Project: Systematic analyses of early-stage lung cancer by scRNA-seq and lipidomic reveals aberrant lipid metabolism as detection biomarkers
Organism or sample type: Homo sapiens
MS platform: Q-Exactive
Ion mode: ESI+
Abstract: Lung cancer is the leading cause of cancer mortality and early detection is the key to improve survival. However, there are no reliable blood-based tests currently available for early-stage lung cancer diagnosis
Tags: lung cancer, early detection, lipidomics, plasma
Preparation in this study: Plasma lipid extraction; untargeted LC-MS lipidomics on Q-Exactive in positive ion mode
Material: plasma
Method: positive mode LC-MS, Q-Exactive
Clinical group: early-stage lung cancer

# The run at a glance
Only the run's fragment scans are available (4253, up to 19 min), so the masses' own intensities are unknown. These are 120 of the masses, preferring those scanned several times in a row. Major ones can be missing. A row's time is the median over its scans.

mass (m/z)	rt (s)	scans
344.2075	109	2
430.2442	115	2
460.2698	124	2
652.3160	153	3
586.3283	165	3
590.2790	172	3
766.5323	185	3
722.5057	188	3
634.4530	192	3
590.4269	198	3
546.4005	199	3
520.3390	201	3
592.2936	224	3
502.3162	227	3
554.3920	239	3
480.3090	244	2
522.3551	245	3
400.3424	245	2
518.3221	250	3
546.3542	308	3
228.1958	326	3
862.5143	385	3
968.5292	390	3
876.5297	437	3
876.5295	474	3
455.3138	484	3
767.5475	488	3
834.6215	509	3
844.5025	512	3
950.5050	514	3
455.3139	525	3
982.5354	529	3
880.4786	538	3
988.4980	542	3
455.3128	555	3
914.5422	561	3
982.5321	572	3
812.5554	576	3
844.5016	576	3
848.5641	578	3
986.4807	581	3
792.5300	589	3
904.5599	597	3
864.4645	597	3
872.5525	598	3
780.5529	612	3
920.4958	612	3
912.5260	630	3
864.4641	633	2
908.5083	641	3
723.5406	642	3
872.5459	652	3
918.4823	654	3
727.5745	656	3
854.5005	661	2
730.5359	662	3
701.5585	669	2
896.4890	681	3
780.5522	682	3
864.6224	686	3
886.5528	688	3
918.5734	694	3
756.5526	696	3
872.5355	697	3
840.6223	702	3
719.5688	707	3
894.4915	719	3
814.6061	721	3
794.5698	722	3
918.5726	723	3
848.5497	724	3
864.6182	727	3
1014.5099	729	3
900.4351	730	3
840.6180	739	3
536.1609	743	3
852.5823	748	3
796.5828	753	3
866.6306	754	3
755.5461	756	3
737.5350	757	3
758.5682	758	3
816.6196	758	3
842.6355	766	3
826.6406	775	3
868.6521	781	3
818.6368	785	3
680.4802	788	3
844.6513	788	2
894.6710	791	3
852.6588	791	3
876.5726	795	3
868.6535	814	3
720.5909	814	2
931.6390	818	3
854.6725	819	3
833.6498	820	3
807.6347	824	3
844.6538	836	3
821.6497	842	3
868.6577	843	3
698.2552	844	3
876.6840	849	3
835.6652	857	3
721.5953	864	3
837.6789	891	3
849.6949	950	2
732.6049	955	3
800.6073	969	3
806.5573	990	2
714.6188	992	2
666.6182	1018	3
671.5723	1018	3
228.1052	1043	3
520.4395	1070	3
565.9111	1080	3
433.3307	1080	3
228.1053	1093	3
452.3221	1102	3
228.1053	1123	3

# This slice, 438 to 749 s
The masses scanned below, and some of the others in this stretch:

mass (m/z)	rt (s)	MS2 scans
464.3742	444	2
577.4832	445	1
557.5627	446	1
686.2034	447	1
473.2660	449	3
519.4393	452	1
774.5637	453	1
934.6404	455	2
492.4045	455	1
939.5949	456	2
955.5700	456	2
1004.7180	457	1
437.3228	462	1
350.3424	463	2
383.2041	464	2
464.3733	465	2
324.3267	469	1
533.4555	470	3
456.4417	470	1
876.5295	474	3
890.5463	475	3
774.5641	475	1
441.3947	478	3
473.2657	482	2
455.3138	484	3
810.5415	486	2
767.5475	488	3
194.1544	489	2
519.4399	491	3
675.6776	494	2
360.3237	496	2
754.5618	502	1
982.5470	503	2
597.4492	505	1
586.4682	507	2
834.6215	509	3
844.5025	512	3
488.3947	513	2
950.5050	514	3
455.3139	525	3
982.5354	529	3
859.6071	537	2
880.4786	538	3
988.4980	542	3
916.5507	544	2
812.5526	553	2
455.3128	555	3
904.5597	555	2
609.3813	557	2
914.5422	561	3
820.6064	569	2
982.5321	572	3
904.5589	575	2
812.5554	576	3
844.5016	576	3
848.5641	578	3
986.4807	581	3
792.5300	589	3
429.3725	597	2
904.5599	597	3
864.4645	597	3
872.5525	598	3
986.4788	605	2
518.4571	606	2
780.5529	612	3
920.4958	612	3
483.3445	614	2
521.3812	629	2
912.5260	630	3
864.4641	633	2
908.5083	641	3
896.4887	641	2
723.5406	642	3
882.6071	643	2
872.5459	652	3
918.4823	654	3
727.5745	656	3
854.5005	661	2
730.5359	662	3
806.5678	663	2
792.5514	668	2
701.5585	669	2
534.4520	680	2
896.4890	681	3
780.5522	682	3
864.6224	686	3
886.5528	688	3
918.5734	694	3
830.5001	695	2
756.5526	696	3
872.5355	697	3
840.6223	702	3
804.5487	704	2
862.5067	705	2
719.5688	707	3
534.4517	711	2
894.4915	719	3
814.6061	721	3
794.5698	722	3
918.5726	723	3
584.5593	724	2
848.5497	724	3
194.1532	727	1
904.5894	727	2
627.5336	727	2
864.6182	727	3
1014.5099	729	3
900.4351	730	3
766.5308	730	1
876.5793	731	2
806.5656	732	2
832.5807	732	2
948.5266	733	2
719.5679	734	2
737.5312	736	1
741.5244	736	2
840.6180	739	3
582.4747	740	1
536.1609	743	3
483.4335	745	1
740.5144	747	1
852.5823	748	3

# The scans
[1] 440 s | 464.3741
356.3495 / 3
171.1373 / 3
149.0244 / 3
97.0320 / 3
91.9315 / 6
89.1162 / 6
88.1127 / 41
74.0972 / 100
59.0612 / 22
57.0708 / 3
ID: Ion formula probably C28H50NO4+. This scan alone may not settle the call.
Assigned peaks:
  88.1127 C5H14N+
  74.0972 C4H12N+

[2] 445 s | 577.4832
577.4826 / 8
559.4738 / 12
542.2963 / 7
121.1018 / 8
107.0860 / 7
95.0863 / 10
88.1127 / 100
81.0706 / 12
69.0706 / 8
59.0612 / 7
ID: Ion formula probably C36H65O5+. This ion alone may not settle the call. Much of the strong signal is not assigned to this ion.

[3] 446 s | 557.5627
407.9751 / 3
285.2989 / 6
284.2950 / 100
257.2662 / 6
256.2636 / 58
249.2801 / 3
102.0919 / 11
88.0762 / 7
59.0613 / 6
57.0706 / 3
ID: Formula candidates: C34H73N2O3+, score 0.52. The first would be C34H72N2O3 as [M+H]+. If C34H73N2O3+: assigned ions: 284.2950 C18H38NO+, 256.2636 C16H34NO+, 102.0919 C5H12NO+, 88.0762 C4H10NO+, 59.0613 C2H7N2+. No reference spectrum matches.

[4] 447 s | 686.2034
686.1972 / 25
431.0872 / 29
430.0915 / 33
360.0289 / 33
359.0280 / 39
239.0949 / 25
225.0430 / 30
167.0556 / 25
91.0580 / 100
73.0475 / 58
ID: Likely siloxane background ion.

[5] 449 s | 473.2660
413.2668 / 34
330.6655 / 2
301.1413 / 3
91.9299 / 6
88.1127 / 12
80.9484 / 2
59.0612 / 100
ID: By mass alone: 88.1127 C5H14N+, 59.0612 C2H7N2+. No confident formula. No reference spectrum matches.

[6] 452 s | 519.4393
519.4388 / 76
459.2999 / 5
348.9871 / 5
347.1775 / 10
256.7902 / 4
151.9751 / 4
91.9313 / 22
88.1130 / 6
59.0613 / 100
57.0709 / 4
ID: The ion is C31H60NaO4+. This ion alone may not settle the call. Much of the strong signal is not assigned to this ion.

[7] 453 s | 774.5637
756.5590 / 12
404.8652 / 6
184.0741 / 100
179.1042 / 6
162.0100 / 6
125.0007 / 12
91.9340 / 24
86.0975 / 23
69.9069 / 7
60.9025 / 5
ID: Likely the lipid PC 34:2;O (C42H80NO9P, [M+H]+).
Assigned peaks:
  756.5590 C42H79NO8P+ (H2O lost)
  184.0741 C5H15NO4P+
  125.0007 C2H6O4P+
  86.0975 C5H12N+

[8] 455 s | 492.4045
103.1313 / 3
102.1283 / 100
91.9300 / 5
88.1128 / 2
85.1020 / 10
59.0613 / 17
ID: Ion formula probably C30H54NO4+.
Assigned peaks:
  102.1283 C6H16N+
  85.1020 C6H13+

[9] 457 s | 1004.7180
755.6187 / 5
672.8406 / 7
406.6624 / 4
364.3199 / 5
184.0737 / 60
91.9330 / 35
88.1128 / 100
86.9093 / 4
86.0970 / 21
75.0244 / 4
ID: By mass alone: 88.1128 C5H14N+, 86.0970 C5H12N+. No confident formula. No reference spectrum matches.

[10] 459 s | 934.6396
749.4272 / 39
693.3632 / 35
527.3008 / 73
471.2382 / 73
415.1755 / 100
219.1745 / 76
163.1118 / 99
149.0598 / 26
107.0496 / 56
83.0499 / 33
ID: [M+NH4]+ of C56H84O10, probably CC(C)(C)c1cc(CCC(=O)OCC(CO)(COC(=O)CCc2cc(C(C)(C)C)c(O)c(C(C)(C)C)c2)COC(=O)CCc2cc(C(C)(C)C)c(O)c(C(C)(C)C)c2)cc(C(C)(C)C)c1O.
Candidates for C56H84O10 [M+NH4]+, with the chance of each:
  CC(C)(C)c1cc(CCC(=O)OCC(CO)(COC(=O)CCc2cc(C(C)(C)C)c(O)c(C(C)(C)C)c2)COC(=O)CCc2cc(C(C)(C)C)c(O)c(C(C)(C)C)c2)cc(C(C)(C)C)c1O (0.75)
  other (0.25)
Assigned peaks:
  749.4272 C44H61O10+ (C12H27N lost)
  693.3632 C40H53O10+
  527.3008 C31H43O7+
  471.2382 C27H35O7+
  415.1755 C23H27O7+
  219.1745 C15H23O+
  163.1118 C11H15O+
  149.0598 C9H9O2+
  107.0496 C7H7O+ hydroxybenzyl
  83.0499 C5H7O+

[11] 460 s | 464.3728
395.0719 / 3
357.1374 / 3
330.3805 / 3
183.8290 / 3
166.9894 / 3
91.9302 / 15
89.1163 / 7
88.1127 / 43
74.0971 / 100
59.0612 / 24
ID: Ion formula probably C28H50NO4+. This scan alone may not settle the call.
Assigned peaks:
  88.1127 C5H14N+
  74.0971 C4H12N+

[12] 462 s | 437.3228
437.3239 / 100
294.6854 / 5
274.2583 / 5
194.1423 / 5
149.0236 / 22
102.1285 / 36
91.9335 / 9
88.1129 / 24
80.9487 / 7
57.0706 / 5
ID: By mass alone: 102.1285 C6H16N+, 88.1129 C5H14N+, 57.0706 C4H9+. No confident formula. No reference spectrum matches.

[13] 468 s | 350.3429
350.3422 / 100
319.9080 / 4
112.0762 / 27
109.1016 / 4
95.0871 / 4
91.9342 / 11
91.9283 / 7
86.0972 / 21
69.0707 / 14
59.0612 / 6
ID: Ion C23H44NO+, likely [M+H]+ of C23H43NO; structure open. Class: Piperidines.
Assigned peaks:
  350.3422 C23H44NO+ precursor
  112.0762 C6H10NO+
  109.1016 C8H13+
  95.0871 C7H11+
  86.0972 C5H12N+
  69.0707 C5H9+

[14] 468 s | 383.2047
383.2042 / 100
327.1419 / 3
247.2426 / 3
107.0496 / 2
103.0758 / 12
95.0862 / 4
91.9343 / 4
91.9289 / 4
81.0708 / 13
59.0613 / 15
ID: Ion formula probably C18H32NaO7+. This scan alone may not settle the call.
Assigned peaks:
  383.2042 C18H32NaO7+ precursor
  327.1419 C14H24NaO7+ (C4H8 lost)
  107.0496 C7H7O+
  103.0758 C5H11O2+
  95.0862 C7H11+
  81.0708 C6H9+

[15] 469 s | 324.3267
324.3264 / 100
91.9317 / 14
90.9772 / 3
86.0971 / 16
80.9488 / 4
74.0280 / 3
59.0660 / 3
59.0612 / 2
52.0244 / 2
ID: Ion C21H42NO+, likely [M+H]+ of C21H41NO; structure open.

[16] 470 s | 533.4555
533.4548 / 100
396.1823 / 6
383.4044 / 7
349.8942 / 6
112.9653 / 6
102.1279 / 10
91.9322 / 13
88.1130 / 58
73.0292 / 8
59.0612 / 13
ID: By mass alone: 102.1279 C6H16N+, 88.1130 C5H14N+, 73.0292 C3H5O2+, 59.0612 C2H7N2+. No confident formula. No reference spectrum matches.

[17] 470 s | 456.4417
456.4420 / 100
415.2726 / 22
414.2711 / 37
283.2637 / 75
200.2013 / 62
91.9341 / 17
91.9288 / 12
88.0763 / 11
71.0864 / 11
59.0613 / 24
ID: By mass alone: 88.0763 C4H10NO+, 71.0864 C5H11+, 59.0613 C2H7N2+. No confident formula. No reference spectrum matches.

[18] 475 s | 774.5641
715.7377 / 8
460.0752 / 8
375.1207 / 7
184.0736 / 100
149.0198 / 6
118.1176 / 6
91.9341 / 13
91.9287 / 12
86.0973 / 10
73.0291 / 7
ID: Likely the lipid PC 34:2;O (C42H80NO9P, [M+H]+).
Assigned peaks:
  184.0736 C5H15NO4P+
  86.0973 C5H12N+
  73.0291 C3H5O2+

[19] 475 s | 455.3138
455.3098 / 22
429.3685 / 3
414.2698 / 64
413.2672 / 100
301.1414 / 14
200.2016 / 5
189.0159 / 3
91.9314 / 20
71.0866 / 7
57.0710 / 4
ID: Ion formula probably C27H44NaO4+.
Candidates for C27H44O4 [M+Na]+, with the chance of each:
  1-O-hexadecyl 2-O-propan-2-yl benzene-1,2-dicarboxylate, CCCCCCCCCCCCCCCCOC(=O)c1ccccc1C(=O)OC(C)C (0.29)
  other (0.71)
Assigned peaks:
  455.3098 C27H44NaO4+ precursor
  413.2672 C24H38NaO4+ (C3H6 lost)
  301.1414 C16H22NaO4+ (C11H22 lost)
  71.0866 C5H11+
  57.0710 C4H9+

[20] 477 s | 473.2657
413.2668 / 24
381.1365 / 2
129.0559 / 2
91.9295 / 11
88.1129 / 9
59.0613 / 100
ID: By mass alone: 88.1129 C5H14N+, 59.0613 C2H7N2+. Formula candidates: C26H37N2O6+, score 0.09. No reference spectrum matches.

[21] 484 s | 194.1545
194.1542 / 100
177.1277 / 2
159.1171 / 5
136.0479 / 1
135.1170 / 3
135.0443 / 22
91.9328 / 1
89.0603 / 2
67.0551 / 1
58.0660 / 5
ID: Ion C12H20NO+, likely [M+H]+ of C12H19NO; structure open.

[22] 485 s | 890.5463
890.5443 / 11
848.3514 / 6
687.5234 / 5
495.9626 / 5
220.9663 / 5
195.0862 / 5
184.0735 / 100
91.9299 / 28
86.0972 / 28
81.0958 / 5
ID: Ion formula probably C47H82NNaO11P+. This ion alone may not settle the call.
Assigned peaks:
  890.5443 C47H82NNaO11P+ precursor
  195.0862 C7H15O6+
  86.0972 C5H12N+

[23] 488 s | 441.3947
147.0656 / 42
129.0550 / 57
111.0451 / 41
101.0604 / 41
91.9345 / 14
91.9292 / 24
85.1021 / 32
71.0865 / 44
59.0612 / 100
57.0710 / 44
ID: Ion C27H53O4+, likely [M+H]+ of C27H52O4; structure open. Class: Fatty Acyls.
Candidates for C27H52O4 [M+H]+, with the chance of each:
  CCCCCCCCCCCCCOC(=O)CCCCC(=O)OCCCCCCCC (in silico) (0.14)
  other (0.86)
Assigned peaks:
  147.0656 C6H11O4+
  129.0550 C6H9O3+
  111.0451 C6H7O2+
  101.0604 C5H9O2+
  85.1021 C6H13+
  71.0865 C5H11+
  57.0710 C4H9+

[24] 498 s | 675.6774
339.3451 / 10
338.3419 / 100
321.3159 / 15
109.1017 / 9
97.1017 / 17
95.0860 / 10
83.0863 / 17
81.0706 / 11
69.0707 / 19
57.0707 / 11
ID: The ion is C44H87N2O2+. This scan alone may not settle the call.
Assigned peaks:
  338.3419 C22H44NO+
  321.3159 C22H41O+
  109.1017 C8H13+
  97.1017 C7H13+
  95.0860 C7H11+
  83.0863 C6H11+
  81.0706 C6H9+
  69.0707 C5H9+
  57.0707 C4H9+

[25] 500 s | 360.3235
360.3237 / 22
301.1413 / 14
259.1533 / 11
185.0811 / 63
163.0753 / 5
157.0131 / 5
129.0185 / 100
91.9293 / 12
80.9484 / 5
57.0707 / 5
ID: The ion is C22H43NNaO+. This ion alone may not settle the call.

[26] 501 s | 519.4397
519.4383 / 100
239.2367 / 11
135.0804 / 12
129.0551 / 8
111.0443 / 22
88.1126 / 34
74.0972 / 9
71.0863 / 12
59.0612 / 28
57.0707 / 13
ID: Ion C31H60NaO4+, likely [M+Na]+ of C31H60O4; structure open. This ion alone may not settle the call.
Assigned peaks:
  519.4383 C31H60NaO4+ precursor
  239.2367 C16H31O+
  135.0804 C9H11O+
  129.0551 C6H9O3+
  111.0443 C6H7O2+
  71.0863 C5H11+
  57.0707 C4H9+

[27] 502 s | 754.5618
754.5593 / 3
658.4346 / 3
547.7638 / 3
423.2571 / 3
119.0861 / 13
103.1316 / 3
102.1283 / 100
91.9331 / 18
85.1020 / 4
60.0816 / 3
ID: By mass alone: 119.0861 C9H11+, 102.1283 C6H16N+. Formula candidates: C46H76NO7+, score 0.18. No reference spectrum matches.

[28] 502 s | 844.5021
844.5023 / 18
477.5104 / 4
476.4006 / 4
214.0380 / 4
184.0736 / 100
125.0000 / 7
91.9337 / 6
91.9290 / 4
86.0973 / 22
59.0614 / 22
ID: By mass alone: 86.0973 C5H12N+, 59.0614 C2H7N2+. No confident formula. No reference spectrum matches.

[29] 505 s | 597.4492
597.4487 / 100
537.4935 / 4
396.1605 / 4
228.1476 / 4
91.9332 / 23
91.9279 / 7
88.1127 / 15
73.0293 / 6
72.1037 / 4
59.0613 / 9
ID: Ion formula probably C36H62NaO5+. This ion alone may not settle the call.

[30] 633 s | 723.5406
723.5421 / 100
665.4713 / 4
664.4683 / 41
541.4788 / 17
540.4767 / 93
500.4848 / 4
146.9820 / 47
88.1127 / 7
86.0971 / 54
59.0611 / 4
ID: Lipid SM 34:2;O2 (C39H77N2O6P, [M+Na]+); chains and positions are not fixed.
Assigned peaks:
  723.5421 C39H77N2NaO6P+ precursor
  664.4683 C36H68NNaO6P+ (C3H9N lost)
  88.1127 C5H14N+
  86.0971 C5H12N+
  59.0611 C2H7N2+

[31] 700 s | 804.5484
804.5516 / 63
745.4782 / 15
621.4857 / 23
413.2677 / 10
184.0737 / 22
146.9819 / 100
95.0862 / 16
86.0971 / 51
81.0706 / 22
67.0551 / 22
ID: [M+Na]+ of C44H80NO8P. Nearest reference: PC 36:4; the fit is partial. Only the total of carbons and double bonds is known. (phosphatidylcholine).
Assigned peaks:
  804.5516 C44H80NNaO8P+ precursor
  745.4782 C41H71NaO8P+ (C3H9N lost)
  146.9819 C2H5NaO4P+
  95.0862 C7H11+
  86.0971 C5H12N+
  81.0706 C6H9+

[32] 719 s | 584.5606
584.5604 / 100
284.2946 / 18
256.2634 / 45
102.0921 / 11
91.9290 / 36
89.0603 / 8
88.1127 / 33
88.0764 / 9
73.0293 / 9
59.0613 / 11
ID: Ion formula probably C36H74NO4+.
Assigned peaks:
  584.5604 C36H74NO4+ precursor
  284.2946 C18H38NO+
  256.2634 C16H34NO+
  73.0293 C3H5O2+

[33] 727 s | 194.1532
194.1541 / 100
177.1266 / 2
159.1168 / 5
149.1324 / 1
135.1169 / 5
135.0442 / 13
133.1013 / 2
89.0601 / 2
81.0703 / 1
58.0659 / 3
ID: Ion C12H20NO+, likely [M+H]+ of C12H19NO; structure open.
Assigned peaks:
  194.1541 C12H20NO+ precursor
  177.1266 C12H17O+ (NH3 lost)
  159.1168 C12H15+ (H2O + NH3 lost)
  149.1324 C11H17+ (CH3NO lost)
  135.1169 C10H15+ (C2H5NO lost)
  133.1013 C10H13+ (C2H7NO lost)
  81.0703 C6H9+ (C6H11NO lost)
  58.0659 C3H8N+ (C9H12O lost)

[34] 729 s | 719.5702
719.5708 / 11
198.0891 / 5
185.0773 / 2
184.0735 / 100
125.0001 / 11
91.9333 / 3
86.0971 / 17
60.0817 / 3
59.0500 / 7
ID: Ion C39H80N2O7P+, likely [M+H]+ of C39H79N2O7P; structure open.
Assigned peaks:
  719.5708 C39H80N2O7P+ precursor
  198.0891 C6H17NO4P+
  184.0735 C5H15NO4P+
  86.0971 C5H12N+
  59.0500 C3H7O+

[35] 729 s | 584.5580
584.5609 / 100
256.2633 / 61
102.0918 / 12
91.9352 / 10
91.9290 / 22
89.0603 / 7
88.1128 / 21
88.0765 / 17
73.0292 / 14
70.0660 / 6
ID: Ion formula probably C36H74NO4+.
Assigned peaks:
  584.5609 C36H74NO4+ precursor
  256.2633 C16H34NO+
  73.0292 C3H5O2+

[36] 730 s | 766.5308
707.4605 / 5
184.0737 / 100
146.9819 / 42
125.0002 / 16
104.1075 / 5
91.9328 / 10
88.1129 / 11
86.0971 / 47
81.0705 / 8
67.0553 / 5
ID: Ion formula probably C41H78NNaO8P+. Class: Glycerophospholipids.
Assigned peaks:
  707.4605 C38H69NaO8P+ (C3H9N lost)
  146.9819 C2H5NaO4P+
  104.1075 C5H14NO+
  88.1129 C5H14N+
  86.0971 C5H12N+
  81.0705 C6H9+
  67.0553 C5H7+

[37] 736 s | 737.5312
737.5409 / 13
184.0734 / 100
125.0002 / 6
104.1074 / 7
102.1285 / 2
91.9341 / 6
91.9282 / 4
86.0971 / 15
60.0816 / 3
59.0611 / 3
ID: By mass alone: 104.1074 C5H14NO+, 86.0971 C5H12N+. No confident formula. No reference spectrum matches.

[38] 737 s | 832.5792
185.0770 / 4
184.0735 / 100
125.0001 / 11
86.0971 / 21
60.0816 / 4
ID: Ion formula probably C44H83NO11P+. Class: Glycerophospholipids.
Assigned peaks:
  184.0735 C5H15NO4P+
  125.0001 C2H6O4P+
  86.0971 C5H12N+
  60.0816 C3H10N+

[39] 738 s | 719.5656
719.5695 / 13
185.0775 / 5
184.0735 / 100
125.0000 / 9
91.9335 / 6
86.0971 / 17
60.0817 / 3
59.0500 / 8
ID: Ion C39H80N2O7P+, likely [M+H]+ of C39H79N2O7P; structure open.
Assigned peaks:
  719.5695 C39H80N2O7P+ precursor
  184.0735 C5H15NO4P+
  86.0971 C5H12N+
  59.0500 C3H7O+

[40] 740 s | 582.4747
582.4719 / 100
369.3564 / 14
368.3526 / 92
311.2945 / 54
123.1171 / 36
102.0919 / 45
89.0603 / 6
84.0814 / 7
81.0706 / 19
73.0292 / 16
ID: The ion is C34H64NO6+.
Assigned peaks:
  582.4719 C34H64NO6+ precursor
  368.3526 C23H46NO2+
  311.2945 C20H39O2+
  123.1171 C9H15+
  102.0919 C5H12NO+
  84.0814 C5H10N+
  81.0706 C6H9+
  73.0292 C3H5O2+

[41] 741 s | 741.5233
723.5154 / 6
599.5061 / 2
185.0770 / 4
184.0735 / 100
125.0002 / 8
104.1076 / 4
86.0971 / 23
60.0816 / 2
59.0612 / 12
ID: Ion formula probably C41H75NO8P+. The selected precursor is its M+1 isotope peak.

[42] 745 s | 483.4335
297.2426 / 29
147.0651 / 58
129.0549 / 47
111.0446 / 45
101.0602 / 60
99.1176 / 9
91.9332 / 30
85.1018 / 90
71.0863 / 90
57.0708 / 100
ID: By mass alone: 99.1176 C7H15+, 85.1018 C6H13+, 71.0863 C5H11+, 57.0708 C4H9+. Formula candidates: C32H55N2O+, score 0.09. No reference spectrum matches.

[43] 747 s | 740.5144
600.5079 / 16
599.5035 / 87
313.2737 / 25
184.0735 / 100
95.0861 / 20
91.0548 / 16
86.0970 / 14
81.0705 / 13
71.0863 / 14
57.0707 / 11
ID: Ion C41H75NO8P+, likely [M+H]+ of C41H74NO8P; structure open. Class: Glycerophospholipids.
Assigned peaks:
  599.5035 C39H67O4+ (C2H8NO4P lost)
  313.2737 C19H37O3+
  184.0735 C5H15NO4P+
  95.0861 C7H11+
  91.0548 C7H7+
  86.0970 C5H12N+
  81.0705 C6H9+
  71.0863 C5H11+
  57.0707 C4H9+

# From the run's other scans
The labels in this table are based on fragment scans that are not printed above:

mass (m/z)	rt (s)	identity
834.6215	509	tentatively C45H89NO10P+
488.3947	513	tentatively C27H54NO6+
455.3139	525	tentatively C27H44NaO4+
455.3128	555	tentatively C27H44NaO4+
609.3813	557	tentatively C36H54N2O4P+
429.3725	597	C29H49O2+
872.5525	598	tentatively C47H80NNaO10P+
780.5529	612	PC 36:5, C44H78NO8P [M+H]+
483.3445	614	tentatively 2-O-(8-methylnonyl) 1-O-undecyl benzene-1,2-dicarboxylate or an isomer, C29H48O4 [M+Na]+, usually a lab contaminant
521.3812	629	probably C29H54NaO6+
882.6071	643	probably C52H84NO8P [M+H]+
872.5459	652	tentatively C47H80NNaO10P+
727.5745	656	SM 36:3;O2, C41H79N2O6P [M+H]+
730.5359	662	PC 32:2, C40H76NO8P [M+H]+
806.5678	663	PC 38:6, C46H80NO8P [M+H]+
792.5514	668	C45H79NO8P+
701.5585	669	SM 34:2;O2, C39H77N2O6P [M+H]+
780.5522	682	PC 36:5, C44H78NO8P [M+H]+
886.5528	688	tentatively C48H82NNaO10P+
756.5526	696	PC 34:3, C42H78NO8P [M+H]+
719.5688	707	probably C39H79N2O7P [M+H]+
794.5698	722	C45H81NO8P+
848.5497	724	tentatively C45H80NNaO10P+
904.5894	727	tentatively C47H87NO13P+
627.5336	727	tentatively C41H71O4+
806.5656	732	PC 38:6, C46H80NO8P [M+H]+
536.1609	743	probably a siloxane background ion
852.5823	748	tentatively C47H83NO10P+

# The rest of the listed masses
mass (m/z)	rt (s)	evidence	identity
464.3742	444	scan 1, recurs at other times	tentatively C28H50NO4+ (perhaps background, or a peak's tail)
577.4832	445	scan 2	tentatively C36H65O5+ (the spectrum may be mixed)
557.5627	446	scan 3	unknown
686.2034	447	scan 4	probably a siloxane background ion
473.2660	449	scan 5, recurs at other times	unknown (perhaps background, or a peak's tail)
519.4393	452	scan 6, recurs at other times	probably C31H60NaO4+ (the spectrum may be mixed) (perhaps background, or a peak's tail)
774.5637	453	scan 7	likely PC 34:2;O, C42H80NO9P [M+H]+
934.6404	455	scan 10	likely CC(C)(C)c1cc(CCC(=O)OCC(CO)(COC(=O)CCc2cc(C(C)(C)C)c(O)c(C(C)(C)C)c2)COC(=O)CCc2cc(C(C)(C)C)c(O)c(C(C)(C)C)c2)cc(C(C)(C)C)c1O, C56H84O10 [M+NH4]+, usually a lab contaminant
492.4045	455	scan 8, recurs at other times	tentatively C30H54NO4+ (perhaps background, or a peak's tail)
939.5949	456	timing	probably [M+Na]+ of the molecule that gives 934.6404 (C56H84O10), usually a lab contaminant
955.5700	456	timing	probably [M+K]+ of the molecule that gives 934.6404 (C56H84O10), usually a lab contaminant
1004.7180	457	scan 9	unknown
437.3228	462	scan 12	unknown
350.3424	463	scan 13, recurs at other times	probably C23H43NO [M+H]+ (perhaps background, or a peak's tail)
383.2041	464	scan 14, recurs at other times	tentatively C18H32NaO7+ (perhaps background, or a peak's tail)
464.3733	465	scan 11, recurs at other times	tentatively C28H50NO4+ (perhaps background, or a peak's tail)
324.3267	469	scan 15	probably C21H41NO [M+H]+
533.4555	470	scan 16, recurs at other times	unknown (perhaps background, or a peak's tail)
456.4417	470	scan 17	unknown
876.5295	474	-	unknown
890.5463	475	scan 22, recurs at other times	tentatively C47H82NNaO11P+ (perhaps background, or a peak's tail)
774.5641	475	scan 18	likely PC 34:2;O, C42H80NO9P [M+H]+
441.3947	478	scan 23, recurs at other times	probably C27H52O4 [M+H]+ (perhaps background, or a peak's tail)
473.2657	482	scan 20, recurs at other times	unknown (perhaps background, or a peak's tail)
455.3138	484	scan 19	tentatively C27H44NaO4+
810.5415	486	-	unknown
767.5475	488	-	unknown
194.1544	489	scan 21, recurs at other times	probably C12H19NO [M+H]+ (perhaps background, or a peak's tail)
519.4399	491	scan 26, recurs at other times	probably C31H60O4 [M+Na]+ (perhaps background, or a peak's tail)
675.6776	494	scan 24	probably C44H87N2O2+
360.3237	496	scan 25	probably C22H43NNaO+
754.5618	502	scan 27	unknown
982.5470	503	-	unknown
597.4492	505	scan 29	tentatively C36H62NaO5+
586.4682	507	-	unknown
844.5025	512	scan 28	unknown
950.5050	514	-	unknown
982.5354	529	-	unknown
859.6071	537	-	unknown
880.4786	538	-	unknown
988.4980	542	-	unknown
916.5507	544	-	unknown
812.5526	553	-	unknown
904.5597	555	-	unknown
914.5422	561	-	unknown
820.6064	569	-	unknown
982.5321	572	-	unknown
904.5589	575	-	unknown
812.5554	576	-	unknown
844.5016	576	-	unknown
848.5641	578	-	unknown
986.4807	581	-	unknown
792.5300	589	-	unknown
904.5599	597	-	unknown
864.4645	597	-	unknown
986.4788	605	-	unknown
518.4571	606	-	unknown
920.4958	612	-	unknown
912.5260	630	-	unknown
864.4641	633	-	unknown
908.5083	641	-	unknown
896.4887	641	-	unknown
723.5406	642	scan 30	SM 34:2;O2, C39H77N2O6P [M+Na]+
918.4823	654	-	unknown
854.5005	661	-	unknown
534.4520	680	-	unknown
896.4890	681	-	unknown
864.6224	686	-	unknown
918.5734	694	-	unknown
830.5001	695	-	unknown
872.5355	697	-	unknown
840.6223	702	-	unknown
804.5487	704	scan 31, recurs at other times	tentatively PC 36:4 or an isomer, C44H80NO8P [M+Na]+ (perhaps background, or a peak's tail)
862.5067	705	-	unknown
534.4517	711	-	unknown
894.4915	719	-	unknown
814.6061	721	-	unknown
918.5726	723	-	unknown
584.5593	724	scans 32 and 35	tentatively C36H74NO4+
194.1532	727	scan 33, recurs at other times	probably C12H19NO [M+H]+ (perhaps background, or a peak's tail)
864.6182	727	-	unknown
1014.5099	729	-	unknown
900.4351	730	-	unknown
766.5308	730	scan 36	tentatively C41H78NNaO8P+
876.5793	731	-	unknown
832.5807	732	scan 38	tentatively C44H83NO11P+
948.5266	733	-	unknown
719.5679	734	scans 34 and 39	probably C39H79N2O7P [M+H]+
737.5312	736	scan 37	unknown
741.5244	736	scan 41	perhaps an isotope peak of C41H75NO8P+
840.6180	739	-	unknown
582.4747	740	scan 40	C34H64NO6+
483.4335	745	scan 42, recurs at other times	unknown (perhaps background, or a peak's tail)
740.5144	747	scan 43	probably C41H74NO8P [M+H]+

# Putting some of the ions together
- At 455 s, 3 masses probably come from one molecule, likely CC(C)(C)c1cc(CCC(=O)OCC(CO)(COC(=O)CCc2cc(C(C)(C)C)c(O)c(C(C)(C)C)c2)COC(=O)CCc2cc(C(C)(C)C)c(O)c(C(C)(C)C)c2)cc(C(C)(C)C)c1O (C56H84O10), usually a lab contaminant: 934.6404 [M+NH4]+, 939.5949 [M+Na]+ and 955.5700 [M+K]+.